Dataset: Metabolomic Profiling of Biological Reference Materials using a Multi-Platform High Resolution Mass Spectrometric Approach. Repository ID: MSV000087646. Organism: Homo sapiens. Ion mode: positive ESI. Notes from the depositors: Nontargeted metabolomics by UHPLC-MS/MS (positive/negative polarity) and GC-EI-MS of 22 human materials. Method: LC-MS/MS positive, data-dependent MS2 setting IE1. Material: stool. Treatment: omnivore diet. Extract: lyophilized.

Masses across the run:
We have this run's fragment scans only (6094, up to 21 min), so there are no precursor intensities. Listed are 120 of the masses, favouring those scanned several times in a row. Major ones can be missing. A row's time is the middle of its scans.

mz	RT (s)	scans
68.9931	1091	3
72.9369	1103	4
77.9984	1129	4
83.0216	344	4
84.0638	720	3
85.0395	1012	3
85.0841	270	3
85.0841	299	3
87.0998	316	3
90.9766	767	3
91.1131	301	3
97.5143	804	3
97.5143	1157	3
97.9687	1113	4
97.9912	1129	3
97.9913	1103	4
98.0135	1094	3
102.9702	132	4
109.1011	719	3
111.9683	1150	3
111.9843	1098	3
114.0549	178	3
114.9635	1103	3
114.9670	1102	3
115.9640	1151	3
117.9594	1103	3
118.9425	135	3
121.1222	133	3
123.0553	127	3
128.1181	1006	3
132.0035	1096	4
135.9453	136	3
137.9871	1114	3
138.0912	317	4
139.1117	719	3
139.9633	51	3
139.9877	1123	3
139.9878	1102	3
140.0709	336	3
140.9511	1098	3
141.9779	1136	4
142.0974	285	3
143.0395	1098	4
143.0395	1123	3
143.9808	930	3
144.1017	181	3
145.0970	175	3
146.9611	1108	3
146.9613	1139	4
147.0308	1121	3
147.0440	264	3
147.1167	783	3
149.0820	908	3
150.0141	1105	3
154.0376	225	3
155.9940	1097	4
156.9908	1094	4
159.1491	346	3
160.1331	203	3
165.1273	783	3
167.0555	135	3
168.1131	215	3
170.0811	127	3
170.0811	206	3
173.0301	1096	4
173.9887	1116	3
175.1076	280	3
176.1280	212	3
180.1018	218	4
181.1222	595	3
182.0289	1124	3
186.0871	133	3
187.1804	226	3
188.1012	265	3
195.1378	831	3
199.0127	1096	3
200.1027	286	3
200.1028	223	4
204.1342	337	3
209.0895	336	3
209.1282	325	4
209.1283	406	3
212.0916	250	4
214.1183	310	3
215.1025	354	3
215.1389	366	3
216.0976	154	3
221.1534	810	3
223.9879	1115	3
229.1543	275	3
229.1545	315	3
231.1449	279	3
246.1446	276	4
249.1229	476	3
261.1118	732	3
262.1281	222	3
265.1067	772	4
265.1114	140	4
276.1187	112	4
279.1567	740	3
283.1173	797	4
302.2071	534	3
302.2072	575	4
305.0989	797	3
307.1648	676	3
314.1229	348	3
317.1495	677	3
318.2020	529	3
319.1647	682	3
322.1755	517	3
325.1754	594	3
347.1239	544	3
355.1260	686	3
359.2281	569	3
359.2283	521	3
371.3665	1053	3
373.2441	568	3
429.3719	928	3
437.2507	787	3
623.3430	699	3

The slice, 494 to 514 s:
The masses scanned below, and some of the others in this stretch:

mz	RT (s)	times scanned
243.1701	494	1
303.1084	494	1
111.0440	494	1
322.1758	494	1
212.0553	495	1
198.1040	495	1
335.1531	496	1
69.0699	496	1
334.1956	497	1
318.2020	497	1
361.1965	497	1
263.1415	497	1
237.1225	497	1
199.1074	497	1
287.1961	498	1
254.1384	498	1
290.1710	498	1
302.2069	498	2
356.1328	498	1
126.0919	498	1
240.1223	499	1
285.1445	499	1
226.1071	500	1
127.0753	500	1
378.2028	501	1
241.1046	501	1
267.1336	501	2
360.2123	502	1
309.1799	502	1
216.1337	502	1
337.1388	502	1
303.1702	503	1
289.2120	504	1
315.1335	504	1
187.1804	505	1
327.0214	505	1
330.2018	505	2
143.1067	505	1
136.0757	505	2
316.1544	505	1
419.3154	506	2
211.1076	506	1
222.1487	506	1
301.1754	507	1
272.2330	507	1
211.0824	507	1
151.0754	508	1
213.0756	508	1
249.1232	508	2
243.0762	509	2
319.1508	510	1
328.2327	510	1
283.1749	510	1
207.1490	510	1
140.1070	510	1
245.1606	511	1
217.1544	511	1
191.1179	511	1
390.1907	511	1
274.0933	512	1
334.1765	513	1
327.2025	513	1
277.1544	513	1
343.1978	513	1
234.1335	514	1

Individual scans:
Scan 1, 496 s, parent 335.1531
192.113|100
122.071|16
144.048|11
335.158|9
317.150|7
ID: Ion C16H23N4O2S+, likely [M]+ of C16H23N4O2S; structure open. (p = 0.72). Likely class: Diazines.
Fragment ions:
- m/z 122.071 C6H8N3+
- m/z 144.048 C6H10NOS+ loss of C10H13N3O
- m/z 192.113 C10H14N3O+ loss of C6H9NOS
Possible structures for C16H23N4O2S [M]+ (probability):
- CCCC(=O)Nc1nc(C)ncc1C[n+]1csc(CCO)c1C (in silico): 8%
- CCCC(=O)OCCc1sc[n+](Cc2cnc(C)nc2N)c1C (in silico): 8%
- not listed: 84%

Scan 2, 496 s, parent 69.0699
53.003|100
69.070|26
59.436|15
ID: Tentative composition C5H9+. A better scan would help confirm this.

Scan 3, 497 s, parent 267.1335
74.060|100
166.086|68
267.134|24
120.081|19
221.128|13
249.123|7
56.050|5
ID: Level 2: H-Thr-Phe-OH | C13H18N2O4 | [M+H]+ | CC(O)C(N)C(=O)NC(Cc1ccccc1)C(=O)O. Compound class: Organic acids and derivatives > Carboxylic acids and derivatives.
Fragment ions:
- m/z 56.050 C3H6N+
- m/z 74.060 C3H8NO+ loss of C10H11NO3
- m/z 120.081 C8H10N+ phenylalanine immonium
- m/z 166.086 C9H12NO2+ loss of C4H7NO2
- m/z 221.128 C12H17N2O2+ loss of CH2O2
- m/z 249.123 C13H17N2O3+ loss of H2O
- m/z 267.134 precursor

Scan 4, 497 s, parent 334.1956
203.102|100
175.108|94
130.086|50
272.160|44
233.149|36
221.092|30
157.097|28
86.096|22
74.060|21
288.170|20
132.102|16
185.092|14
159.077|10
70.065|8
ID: [M+H]+ of C14H27N3O6; a weak lead is Thr-Thr-Leu, CC(C)CC(NC(=O)C(NC(=O)C(N)C(C)O)C(C)O)C(=O)O or something close to it. (p = 0.51).
Fragment ions:
- m/z 70.065 C4H8N+
- m/z 74.060 C3H8NO+
- m/z 86.096 C5H12N+
- m/z 130.086 C6H12NO2+
- m/z 132.102 C6H14NO2+
- m/z 157.097 C7H13N2O2+ loss of C7H15NO4
- m/z 159.077 C6H11N2O3+ loss of C8H17NO3
- m/z 175.108 C7H15N2O3+ loss of C7H13NO3
- m/z 185.092 C8H13N2O3+ loss of C6H15NO3
- m/z 203.102 C8H15N2O4+ loss of C6H13NO2
- m/z 221.092 C11H13N2O3+
- m/z 233.149 C10H21N2O4+ loss of C4H7NO2
- m/z 272.160 C12H22N3O4+ loss of C2H6O2
Possible structures for C14H27N3O6 [M+H]+ (probability):
- Thr-Thr-Leu, CC(C)CC(NC(=O)C(NC(=O)C(N)C(C)O)C(C)O)C(=O)O: 15%
- Thr-Thr-Ile, CCC(C)C(NC(=O)C(NC(=O)C(N)C(C)O)C(C)O)C(=O)O: 11%
- not listed: 74%

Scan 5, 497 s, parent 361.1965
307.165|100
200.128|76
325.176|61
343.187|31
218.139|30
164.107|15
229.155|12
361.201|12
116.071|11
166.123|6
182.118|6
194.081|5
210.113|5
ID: Ion C16H29N2O7+, likely [M+H]+ of C16H28N2O7; structure open. (p = 0.78).
Fragment ions:
- m/z 116.071 C5H10NO2+
- m/z 164.107 C10H14NO+ loss of C6H15NO6
- m/z 166.123 C10H16NO+ loss of C6H13NO6
- m/z 182.118 C10H16NO2+ loss of C6H13NO5
- m/z 194.081 C10H12NO3+
- m/z 200.128 C10H18NO3+ loss of C6H11NO4
- m/z 210.113 C11H16NO3+ loss of C5H13NO4
- m/z 218.139 C10H20NO4+ loss of C6H9NO3
- m/z 229.155 C11H21N2O3+ loss of C5H8O4
- m/z 307.165 C16H23N2O4+ loss of 3 H2O
- m/z 325.176 C16H25N2O5+ loss of 2 H2O
- m/z 343.187 C16H27N2O6+ loss of H2O
- m/z 361.201 precursor

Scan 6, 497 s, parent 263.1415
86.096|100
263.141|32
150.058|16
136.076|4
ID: Neutral formula C11H22N2O3S ([M+H]+); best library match H-Ile-Met-OH, SMILES S(C)CCC(NC(=O)C(N)C(C)CC)C(=O)O. Isomers are not excluded.
Fragment ions:
- m/z 86.096 C5H12N+ loss of C6H11NO3S
- m/z 150.058 C5H12NO2S+ loss of C6H11NO
- m/z 263.141 precursor

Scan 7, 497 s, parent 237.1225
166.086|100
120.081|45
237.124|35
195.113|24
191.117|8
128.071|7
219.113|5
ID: Ion C12H17N2O3+, likely [M+H]+ of C12H16N2O3; structure open. (p = 0.95).
Fragment ions:
- m/z 120.081 C8H10N+ loss of C4H7NO3
- m/z 128.071 C6H10NO2+ loss of C6H7NO
- m/z 166.086 C9H12NO2+ loss of C3H5NO
- m/z 191.117 C11H15N2O+ loss of CH2O2
- m/z 195.113 C10H15N2O2+ loss of C2H2O
- m/z 219.113 C12H15N2O2+ loss of H2O
- m/z 237.124 precursor
Possible structures for C12H16N2O3 [M+H]+ (probability):
- Ala-phe, CC(N)C(=O)NC(Cc1ccccc1)C(=O)O: 29%
- not listed: 71%

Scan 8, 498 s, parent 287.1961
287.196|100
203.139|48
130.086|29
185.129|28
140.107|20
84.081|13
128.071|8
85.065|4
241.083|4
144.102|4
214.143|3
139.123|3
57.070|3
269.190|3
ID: Ion C14H27N2O4+, likely [M+H]+ of C14H26N2O4; structure open. (p = 0.96). Likely class: Carboxylic acids and derivatives.
Fragment ions:
- m/z 57.070 C4H9+
- m/z 84.081 C5H10N+
- m/z 85.065 C5H9O+
- m/z 128.071 C6H10NO2+ loss of C8H17NO2
- m/z 130.086 C6H12NO2+ loss of C8H15NO2
- m/z 139.123 C8H15N2+ loss of C6H12O4
- m/z 140.107 C8H14NO+ loss of C6H13NO3
- m/z 144.102 C7H14NO2+ loss of C7H13NO2
- m/z 185.129 C9H17N2O2+ loss of C5H10O2
- m/z 203.139 C9H19N2O3+ loss of C5H8O
- m/z 214.143 C11H20NO3+ loss of C3H7NO
- m/z 287.196 precursor

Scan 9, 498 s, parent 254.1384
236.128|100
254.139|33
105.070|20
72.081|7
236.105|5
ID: Ion C13H20NO4+, likely [M+H]+ of C13H19NO4; structure open. (p = 0.94).
Fragment ions:
- m/z 72.081 C4H10N+ loss of C9H10O4
- m/z 105.070 C8H9+ loss of C5H11NO4
- m/z 236.128 C13H18NO3+ loss of H2O
- m/z 254.139 precursor

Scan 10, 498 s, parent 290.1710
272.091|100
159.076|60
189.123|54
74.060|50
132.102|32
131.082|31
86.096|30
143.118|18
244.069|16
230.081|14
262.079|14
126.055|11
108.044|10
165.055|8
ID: Ion C12H24N3O5+, likely [M+H]+ of C12H23N3O5; structure open. A better scan would help confirm this. (p = 0.84).
Fragment ions:
- m/z 74.060 C3H8NO+
- m/z 86.096 C5H12N+
- m/z 108.044 C6H6NO+
- m/z 126.055 C6H8NO2+ loss of C6H16N2O3
- m/z 131.082 C5H11N2O2+ loss of C7H13NO3
- m/z 132.102 C6H14NO2+ loss of C6H10N2O3
- m/z 143.118 C7H15N2O+ loss of C5H9NO4
- m/z 159.076 C6H11N2O3+ loss of C6H13NO2
- m/z 165.055 C9H9O3+
- m/z 189.123 C8H17N2O3+ loss of C4H7NO2
Possible structures for C12H23N3O5 [M+H]+ (probability):
- Thr-Gly-Leu, CC(C)CC(NC(=O)CNC(=O)C(N)C(C)O)C(=O)O: 23%
- Thr-Gly-Ile, CCC(C)C(NC(=O)CNC(=O)C(N)C(C)O)C(=O)O: 10%
- not listed: 67%

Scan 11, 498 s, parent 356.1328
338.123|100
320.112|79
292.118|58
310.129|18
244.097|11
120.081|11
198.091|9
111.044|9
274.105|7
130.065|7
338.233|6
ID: Ion C16H22NO8+, likely [M+H]+ of C16H21NO8; structure open. (p = 0.96).
Fragment ions:
- m/z 111.044 C6H7O2+
- m/z 120.081 C8H10N+
- m/z 130.065 C9H8N+
- m/z 198.091 C13H12NO+
- m/z 244.097 C14H14NO3+
- m/z 292.118 C15H18NO5+ loss of CH2O2 + H2O
- m/z 310.129 C15H20NO6+ loss of CH2O2
- m/z 320.112 C16H18NO6+ loss of 2 H2O
- m/z 338.123 C16H20NO7+ loss of H2O
Possible structures for C16H21NO8 [M+H]+ (probability):
- COC1C(C(=O)NC(Cc2ccccc2)C(=O)O)OC(O)C(O)C1O (in silico): 10%
- COC1C(O)OC(C(=O)NC(Cc2ccccc2)C(=O)O)C(O)C1O (in silico): 3%
- not listed: 87%

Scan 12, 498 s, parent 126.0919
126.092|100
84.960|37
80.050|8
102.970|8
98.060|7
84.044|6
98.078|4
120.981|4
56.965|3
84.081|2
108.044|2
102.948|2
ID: Tentative composition C7H12NO+.

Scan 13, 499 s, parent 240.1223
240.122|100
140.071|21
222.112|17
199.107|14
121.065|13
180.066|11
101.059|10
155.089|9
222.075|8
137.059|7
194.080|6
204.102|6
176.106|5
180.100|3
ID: Tentative composition C12H18NO4+. (p = 0.51).
Fragment ions:
- m/z 101.059 C5H9O2+ loss of C7H9NO2
- m/z 121.065 C8H9O+ loss of C4H9NO3
- m/z 137.059 C8H9O2+ loss of C4H9NO2
- m/z 140.071 C7H10NO2+ loss of C5H8O2
- m/z 176.106 C11H14NO+ loss of CH2O2 + H2O
- m/z 180.066 C9H10NO3+ loss of C3H8O
- m/z 194.080 C10H12NO3+ loss of C2H6O
- m/z 204.102 C12H14NO2+ loss of 2 H2O
- m/z 222.112 C12H16NO3+ loss of H2O
- m/z 240.122 precursor

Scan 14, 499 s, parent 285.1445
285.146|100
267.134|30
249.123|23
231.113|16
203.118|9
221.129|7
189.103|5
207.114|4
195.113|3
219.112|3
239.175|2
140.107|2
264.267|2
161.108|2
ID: Ion C13H21N2O5+, likely [M+H]+ of C13H20N2O5; structure open. (p = 0.75).
Fragment ions:
- m/z 140.107 C8H14NO+ loss of C5H7NO4
- m/z 161.108 C10H13N2+ loss of C3H8O5
- m/z 189.103 C11H13N2O+
- m/z 195.113 C10H15N2O2+ loss of C3H6O3
- m/z 203.118 C12H15N2O+
- m/z 207.114 C11H15N2O2+ loss of C2H6O3
- m/z 219.112 C12H15N2O2+
- m/z 221.129 C12H17N2O2+ loss of CH2O2 + H2O
- m/z 231.113 C13H15N2O2+ loss of 3 H2O
- m/z 249.123 C13H17N2O3+ loss of 2 H2O
- m/z 267.134 C13H19N2O4+ loss of H2O
- m/z 285.146 precursor

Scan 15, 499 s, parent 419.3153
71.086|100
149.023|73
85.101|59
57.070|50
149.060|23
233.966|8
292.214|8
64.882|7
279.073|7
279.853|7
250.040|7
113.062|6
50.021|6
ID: Ion C26H43O4+, likely [M+H]+ of C26H42O4; structure open. (p = 0.95). Likely class: Benzene and substituted derivatives.
Fragment ions:
- m/z 57.070 C4H9+
- m/z 71.086 C5H11+
- m/z 85.101 C6H13+
- m/z 149.023 C8H5O3+
- m/z 149.060 C9H9O2+

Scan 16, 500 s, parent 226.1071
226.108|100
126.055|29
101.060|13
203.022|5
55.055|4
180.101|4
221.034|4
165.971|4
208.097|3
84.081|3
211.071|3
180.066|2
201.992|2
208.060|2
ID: Ion C11H16NO4+, likely [M+H]+ of C11H15NO4; structure open. (p = 0.90).
Fragment ions:
- m/z 55.055 C4H7+ loss of C7H9NO4
- m/z 84.081 C5H10N+ loss of C6H6O4
- m/z 101.060 C5H9O2+ loss of C6H7NO2
- m/z 126.055 C6H8NO2+ loss of C5H8O2
- m/z 180.066 C9H10NO3+ loss of C2H6O
- m/z 180.101 C10H14NO2+ loss of CH2O2
- m/z 208.097 C11H14NO3+ loss of H2O
- m/z 226.108 precursor
Possible structures for C11H15NO4 [M+H]+ (probability):
- 5-(3-hydroxy-2-methyl-4-oxo-1-pyridinyl)pentanoic acid, Cc1c(O)c(=O)ccn1CCCCC(=O)O: 4%
- Cc1cc(O)cc(=O)n1CCCCC(=O)O (in silico): 4%
- 4-(3,4-dimethyl-2,5-dioxopyrrol-1-yl)pentanoic acid, CC1=C(C)C(=O)N(C(C)CCC(=O)O)C1=O: 3%
- not listed: 89%

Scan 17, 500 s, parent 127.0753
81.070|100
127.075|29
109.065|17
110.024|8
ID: The ion is C7H11O2+. (p = 1.00).
Fragment ions:
- m/z 81.070 C6H9+ loss of CH2O2
- m/z 109.065 C7H9O+ loss of H2O
- m/z 127.075 precursor

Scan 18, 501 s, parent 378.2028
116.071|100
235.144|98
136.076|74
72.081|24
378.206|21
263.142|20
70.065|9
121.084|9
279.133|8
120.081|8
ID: Ion C19H28N3O5+, likely [M+H]+ of C19H27N3O5; structure open. (p = 0.99). Likely class: Carboxylic acids and derivatives.
Fragment ions:
- m/z 70.065 C4H8N+
- m/z 72.081 C4H10N+
- m/z 116.071 C5H10NO2+
- m/z 120.081 C8H10N+
- m/z 136.076 C8H10NO+
- m/z 235.144 C13H19N2O2+ loss of C6H9NO3
- m/z 263.142 C17H17N3+•
- m/z 279.133 C14H19N2O4+ loss of C5H9NO
- m/z 378.206 precursor
Possible structures for C19H27N3O5 [M+H]+ (probability):
- Val-Tyr-Pro, CC(C)C(N)C(=O)NC(Cc1ccc(O)cc1)C(=O)N1CCCC1C(=O)O: 27%
- Tyr-Val-Pro, CC(C)C(NC(=O)C(N)Cc1ccc(O)cc1)C(=O)N1CCCC1C(=O)O: 20%
- not listed: 53%

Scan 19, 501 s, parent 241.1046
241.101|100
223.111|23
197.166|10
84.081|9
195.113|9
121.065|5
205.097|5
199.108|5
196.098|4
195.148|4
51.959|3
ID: By mass alone: 84.081 C5H10N+.

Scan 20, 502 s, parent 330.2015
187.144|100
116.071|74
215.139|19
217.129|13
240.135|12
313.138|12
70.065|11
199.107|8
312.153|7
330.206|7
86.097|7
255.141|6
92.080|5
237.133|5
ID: Ion C15H28N3O5+, likely [M+H]+ of C15H27N3O5; structure open. (p = 0.95).
Fragment ions:
- m/z 70.065 C4H8N+
- m/z 86.097 C5H12N+
- m/z 116.071 C5H10NO2+
- m/z 187.144 C9H19N2O2+ loss of C6H9NO3
- m/z 199.107 C9H15N2O3+ loss of C6H13NO2
- m/z 215.139 C10H19N2O3+ loss of C5H9NO2
- m/z 240.135 C11H18N3O3+ loss of C4H10O2
Possible structures for C15H27N3O5 [M+H]+ (probability):
- Thr-Ile-Pro, CCC(C)C(NC(=O)C(N)C(C)O)C(=O)N1CCCC1C(=O)O: 17%
- Thr-Leu-Pro, CC(C)CC(NC(=O)C(N)C(C)O)C(=O)N1CCCC1C(=O)O: 9%
- not listed: 74%

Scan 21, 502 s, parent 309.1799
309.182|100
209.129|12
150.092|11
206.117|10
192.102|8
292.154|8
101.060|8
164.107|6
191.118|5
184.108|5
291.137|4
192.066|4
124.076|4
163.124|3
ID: Tentative composition C16H25N2O4+. A better scan would help confirm this. (p = 0.79).
Fragment ions:
- m/z 101.060 C5H9O2+
- m/z 124.076 C7H10NO+ loss of C9H15NO3
- m/z 150.092 C9H12NO+ loss of C7H13NO3
- m/z 163.124 C10H15N2+ loss of C6H10O4
- m/z 164.107 C10H14NO+ loss of C6H11NO3
- m/z 191.118 C11H15N2O+ loss of C5H10O3
- m/z 192.066 C10H10NO3+ loss of C6H15NO
- m/z 192.102 C11H14NO2+ loss of C5H11NO2
- m/z 206.117 C12H16NO2+ loss of C4H9NO2
- m/z 209.129 C11H17N2O2+ loss of C5H8O2
- m/z 292.154 C16H22NO4+ loss of NH3
- m/z 309.182 precursor

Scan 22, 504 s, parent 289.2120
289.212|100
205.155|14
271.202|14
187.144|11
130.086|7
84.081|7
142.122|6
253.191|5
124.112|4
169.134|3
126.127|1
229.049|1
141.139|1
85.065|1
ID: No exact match. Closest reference: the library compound, CC(=O)NC(CCCCNCC(C)O)C(=O)O ([M+H]+ 247.1652), shifted by +42.0470 (+C3H6). Likely C14H28N2O4, observed as [M+H]+. The scaffold is a hypothesis.
Fragment ions:
- m/z 84.081 C5H10N+
- m/z 124.112 C8H14N+ loss of C6H15NO4
- m/z 126.127 C8H16N+ loss of C6H13NO4
- m/z 130.086 C6H12NO2+ loss of C8H17NO2
- m/z 141.139 C8H17N2+ loss of C6H12O4
- m/z 142.122 C8H16NO+ loss of C6H13NO3
- m/z 169.134 C9H17N2O+ loss of C5H12O3
- m/z 187.144 C9H19N2O2+ loss of C5H10O2
- m/z 205.155 C9H21N2O3+ loss of C5H8O
- m/z 253.191 C14H25N2O2+ loss of 2 H2O
- m/z 271.202 C14H27N2O3+ loss of H2O
- m/z 289.212 precursor

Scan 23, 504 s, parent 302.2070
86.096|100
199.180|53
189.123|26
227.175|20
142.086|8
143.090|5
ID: Ion C14H28N3O4+, likely [M+H]+ of C14H27N3O4; structure open. (p = 0.90).
Fragment ions:
- m/z 86.096 C5H12N+
- m/z 142.086 C7H12NO2+ loss of C7H16N2O2
- m/z 189.123 C8H17N2O3+ loss of C6H11NO
- m/z 199.180 C11H23N2O+ loss of C3H5NO3
- m/z 227.175 C12H23N2O2+ loss of C2H5NO2

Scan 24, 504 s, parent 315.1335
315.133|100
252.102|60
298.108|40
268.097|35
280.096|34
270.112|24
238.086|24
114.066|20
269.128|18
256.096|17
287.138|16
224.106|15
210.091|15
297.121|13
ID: Tentative composition C17H19N2O4+. (p = 0.88).
Fragment ions:
- m/z 210.091 C14H12NO+ loss of C3H7NO3
- m/z 224.106 C15H14NO+ loss of C2H5NO3
- m/z 238.086 C15H12NO2+ loss of C2H7NO2
- m/z 252.102 C16H14NO2+ loss of CH5NO2
- m/z 256.096 C15H14NO3+ loss of C2H5NO
- m/z 268.097 C16H14NO3+ loss of CH5NO
- m/z 269.128 C16H17N2O2+ loss of CH2O2
- m/z 270.112 C16H16NO3+ loss of CH3NO
- m/z 280.096 C17H14NO3+ loss of H2O + NH3
- m/z 298.108 C17H16NO4+ loss of NH3
- m/z 315.133 precursor

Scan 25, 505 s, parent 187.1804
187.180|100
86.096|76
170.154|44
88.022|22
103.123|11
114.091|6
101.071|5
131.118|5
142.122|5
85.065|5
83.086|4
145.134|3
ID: Ion C10H23N2O+, likely [M+H]+ of C10H22N2O; structure open. (p = 0.95).
Fragment ions:
- m/z 83.086 C6H11+ loss of C4H12N2O
- m/z 85.065 C5H9O+ loss of C5H14N2
- m/z 86.096 C5H12N+ loss of C5H11NO
- m/z 101.071 C4H9N2O+ loss of C6H14
- m/z 103.123 C5H15N2+ loss of C5H8O
- m/z 114.091 C6H12NO+ loss of C4H11N
- m/z 131.118 C6H15N2O+ loss of C4H8
- m/z 142.122 C8H16NO+ loss of C2H7N
- m/z 145.134 C7H17N2O+ loss of C3H6
- m/z 170.154 C10H20NO+ loss of NH3
- m/z 187.180 precursor
Possible structures for C10H22N2O [M+H]+ (probability):
- C5:0 Cadaverine, CCCCC(=O)NCCCCCN (in silico): 6%
- N-(5-aminopentyl)-3-methylbutanamide, CC(C)CC(=O)NCCCCCN (in silico): 5%
- not listed: 89%

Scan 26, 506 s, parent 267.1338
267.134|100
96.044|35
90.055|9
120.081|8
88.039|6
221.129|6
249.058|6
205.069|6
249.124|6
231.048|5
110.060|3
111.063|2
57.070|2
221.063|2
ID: Ion C13H19N2O4+, likely [M+H]+ of C13H18N2O4; structure open. (p = 0.84).
Fragment ions:
- m/z 57.070 C4H9+
- m/z 88.039 C3H6NO2+ loss of C10H13NO2
- m/z 90.055 C3H8NO2+ loss of C10H11NO2
- m/z 96.044 C5H6NO+ loss of C8H13NO3
- m/z 110.060 C6H8NO+ loss of C7H11NO3
- m/z 120.081 C8H10N+ loss of C5H9NO4
- m/z 221.129 C12H17N2O2+ loss of CH2O2
- m/z 267.134 precursor

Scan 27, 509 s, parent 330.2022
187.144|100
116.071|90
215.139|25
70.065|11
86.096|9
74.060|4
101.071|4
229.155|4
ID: Ion C15H28N3O5+, likely [M+H]+ of C15H27N3O5; structure open. (p = 1.00). Likely class: Carboxylic acids and derivatives.
Fragment ions:
- m/z 70.065 C4H8N+
- m/z 74.060 C3H8NO+
- m/z 86.096 C5H12N+
- m/z 101.071 C4H9N2O+
- m/z 116.071 C5H10NO2+
- m/z 187.144 C9H19N2O2+ loss of C6H9NO3
- m/z 215.139 C10H19N2O3+ loss of C5H9NO2
- m/z 229.155 C11H21N2O3+ loss of C4H7NO2
Possible structures for C15H27N3O5 [M+H]+ (probability):
- Thr-Ile-Pro, CCC(C)C(NC(=O)C(N)C(C)O)C(=O)N1CCCC1C(=O)O: 17%
- Thr-Leu-Pro, CC(C)CC(NC(=O)C(N)C(C)O)C(=O)N1CCCC1C(=O)O: 9%
- not listed: 74%

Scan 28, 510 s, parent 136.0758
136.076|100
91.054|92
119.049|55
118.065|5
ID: The ion is C8H10NO+. May be an in-source fragment. (p = 1.00).
Fragment ions:
- m/z 91.054 C7H7+ loss of CH3NO
- m/z 118.065 C8H8N+ loss of H2O
- m/z 119.049 C8H7O+ loss of NH3
- m/z 136.076 precursor

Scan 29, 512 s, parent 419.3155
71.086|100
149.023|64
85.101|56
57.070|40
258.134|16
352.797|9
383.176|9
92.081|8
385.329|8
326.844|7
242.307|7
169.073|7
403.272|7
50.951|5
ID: Ion C26H43O4+, likely [M+H]+ of C26H42O4; structure open. (p = 0.94).
Fragment ions:
- m/z 57.070 C4H9+
- m/z 71.086 C5H11+
- m/z 85.101 C6H13+
- m/z 149.023 C8H5O3+

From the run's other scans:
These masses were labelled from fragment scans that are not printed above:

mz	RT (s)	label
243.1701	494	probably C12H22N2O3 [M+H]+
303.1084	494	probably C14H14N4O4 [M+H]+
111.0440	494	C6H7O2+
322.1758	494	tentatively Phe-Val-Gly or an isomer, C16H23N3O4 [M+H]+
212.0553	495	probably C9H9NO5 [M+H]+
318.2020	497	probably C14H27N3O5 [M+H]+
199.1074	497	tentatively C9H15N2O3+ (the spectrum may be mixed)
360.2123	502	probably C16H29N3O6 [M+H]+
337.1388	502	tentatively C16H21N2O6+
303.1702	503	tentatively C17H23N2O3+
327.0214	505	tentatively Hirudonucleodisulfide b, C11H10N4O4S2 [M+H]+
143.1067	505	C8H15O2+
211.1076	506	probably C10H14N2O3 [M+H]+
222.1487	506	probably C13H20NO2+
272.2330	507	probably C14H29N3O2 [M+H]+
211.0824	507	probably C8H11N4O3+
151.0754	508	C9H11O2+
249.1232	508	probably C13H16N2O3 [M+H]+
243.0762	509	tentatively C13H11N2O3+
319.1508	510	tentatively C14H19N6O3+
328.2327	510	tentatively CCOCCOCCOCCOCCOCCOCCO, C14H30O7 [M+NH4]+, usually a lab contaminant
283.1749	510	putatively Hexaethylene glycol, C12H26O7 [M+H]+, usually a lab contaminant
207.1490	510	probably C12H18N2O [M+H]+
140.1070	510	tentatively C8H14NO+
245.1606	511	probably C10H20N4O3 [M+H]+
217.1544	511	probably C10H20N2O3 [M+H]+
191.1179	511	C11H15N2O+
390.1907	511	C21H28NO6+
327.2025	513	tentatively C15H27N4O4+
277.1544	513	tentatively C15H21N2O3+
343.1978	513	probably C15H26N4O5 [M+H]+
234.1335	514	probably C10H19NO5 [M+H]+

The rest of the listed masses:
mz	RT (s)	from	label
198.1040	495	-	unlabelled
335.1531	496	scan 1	probably C16H23N4O2S [M]+
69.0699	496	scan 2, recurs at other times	tentatively C5H9+ (perhaps background, or a peak's tail)
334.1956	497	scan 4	tentatively Thr-Thr-Leu or an isomer, C14H27N3O6 [M+H]+
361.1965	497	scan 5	probably C16H28N2O7 [M+H]+
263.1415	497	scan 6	putatively H-Ile-Met-OH or an isomer, C11H22N2O3S [M+H]+
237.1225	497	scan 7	probably C12H16N2O3 [M+H]+
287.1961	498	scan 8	probably C14H26N2O4 [M+H]+
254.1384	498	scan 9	probably C13H19NO4 [M+H]+
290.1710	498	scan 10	probably C12H23N3O5 [M+H]+
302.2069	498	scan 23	probably C14H27N3O4 [M+H]+
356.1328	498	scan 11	probably C16H21NO8 [M+H]+
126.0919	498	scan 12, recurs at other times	tentatively C7H12NO+ (perhaps background, or a peak's tail)
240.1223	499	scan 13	tentatively C12H18NO4+
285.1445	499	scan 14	probably C13H20N2O5 [M+H]+
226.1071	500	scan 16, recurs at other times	probably C11H15NO4 [M+H]+ (perhaps background, or a peak's tail)
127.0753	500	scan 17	C7H11O2+
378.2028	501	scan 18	probably C19H27N3O5 [M+H]+
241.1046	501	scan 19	unlabelled
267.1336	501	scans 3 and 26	putatively H-Thr-Phe-OH, C13H18N2O4 [M+H]+
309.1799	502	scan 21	tentatively C16H25N2O4+
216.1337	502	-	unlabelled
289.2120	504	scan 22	probably C14H28N2O4 [M+H]+
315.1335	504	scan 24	tentatively C17H19N2O4+
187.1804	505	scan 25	probably C10H22N2O [M+H]+
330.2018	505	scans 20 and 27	probably C15H27N3O5 [M+H]+
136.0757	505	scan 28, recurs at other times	C8H10NO+ (perhaps background, or a peak's tail)
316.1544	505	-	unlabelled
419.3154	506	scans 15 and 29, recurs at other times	probably C26H42O4 [M+H]+ (perhaps background, or a peak's tail)
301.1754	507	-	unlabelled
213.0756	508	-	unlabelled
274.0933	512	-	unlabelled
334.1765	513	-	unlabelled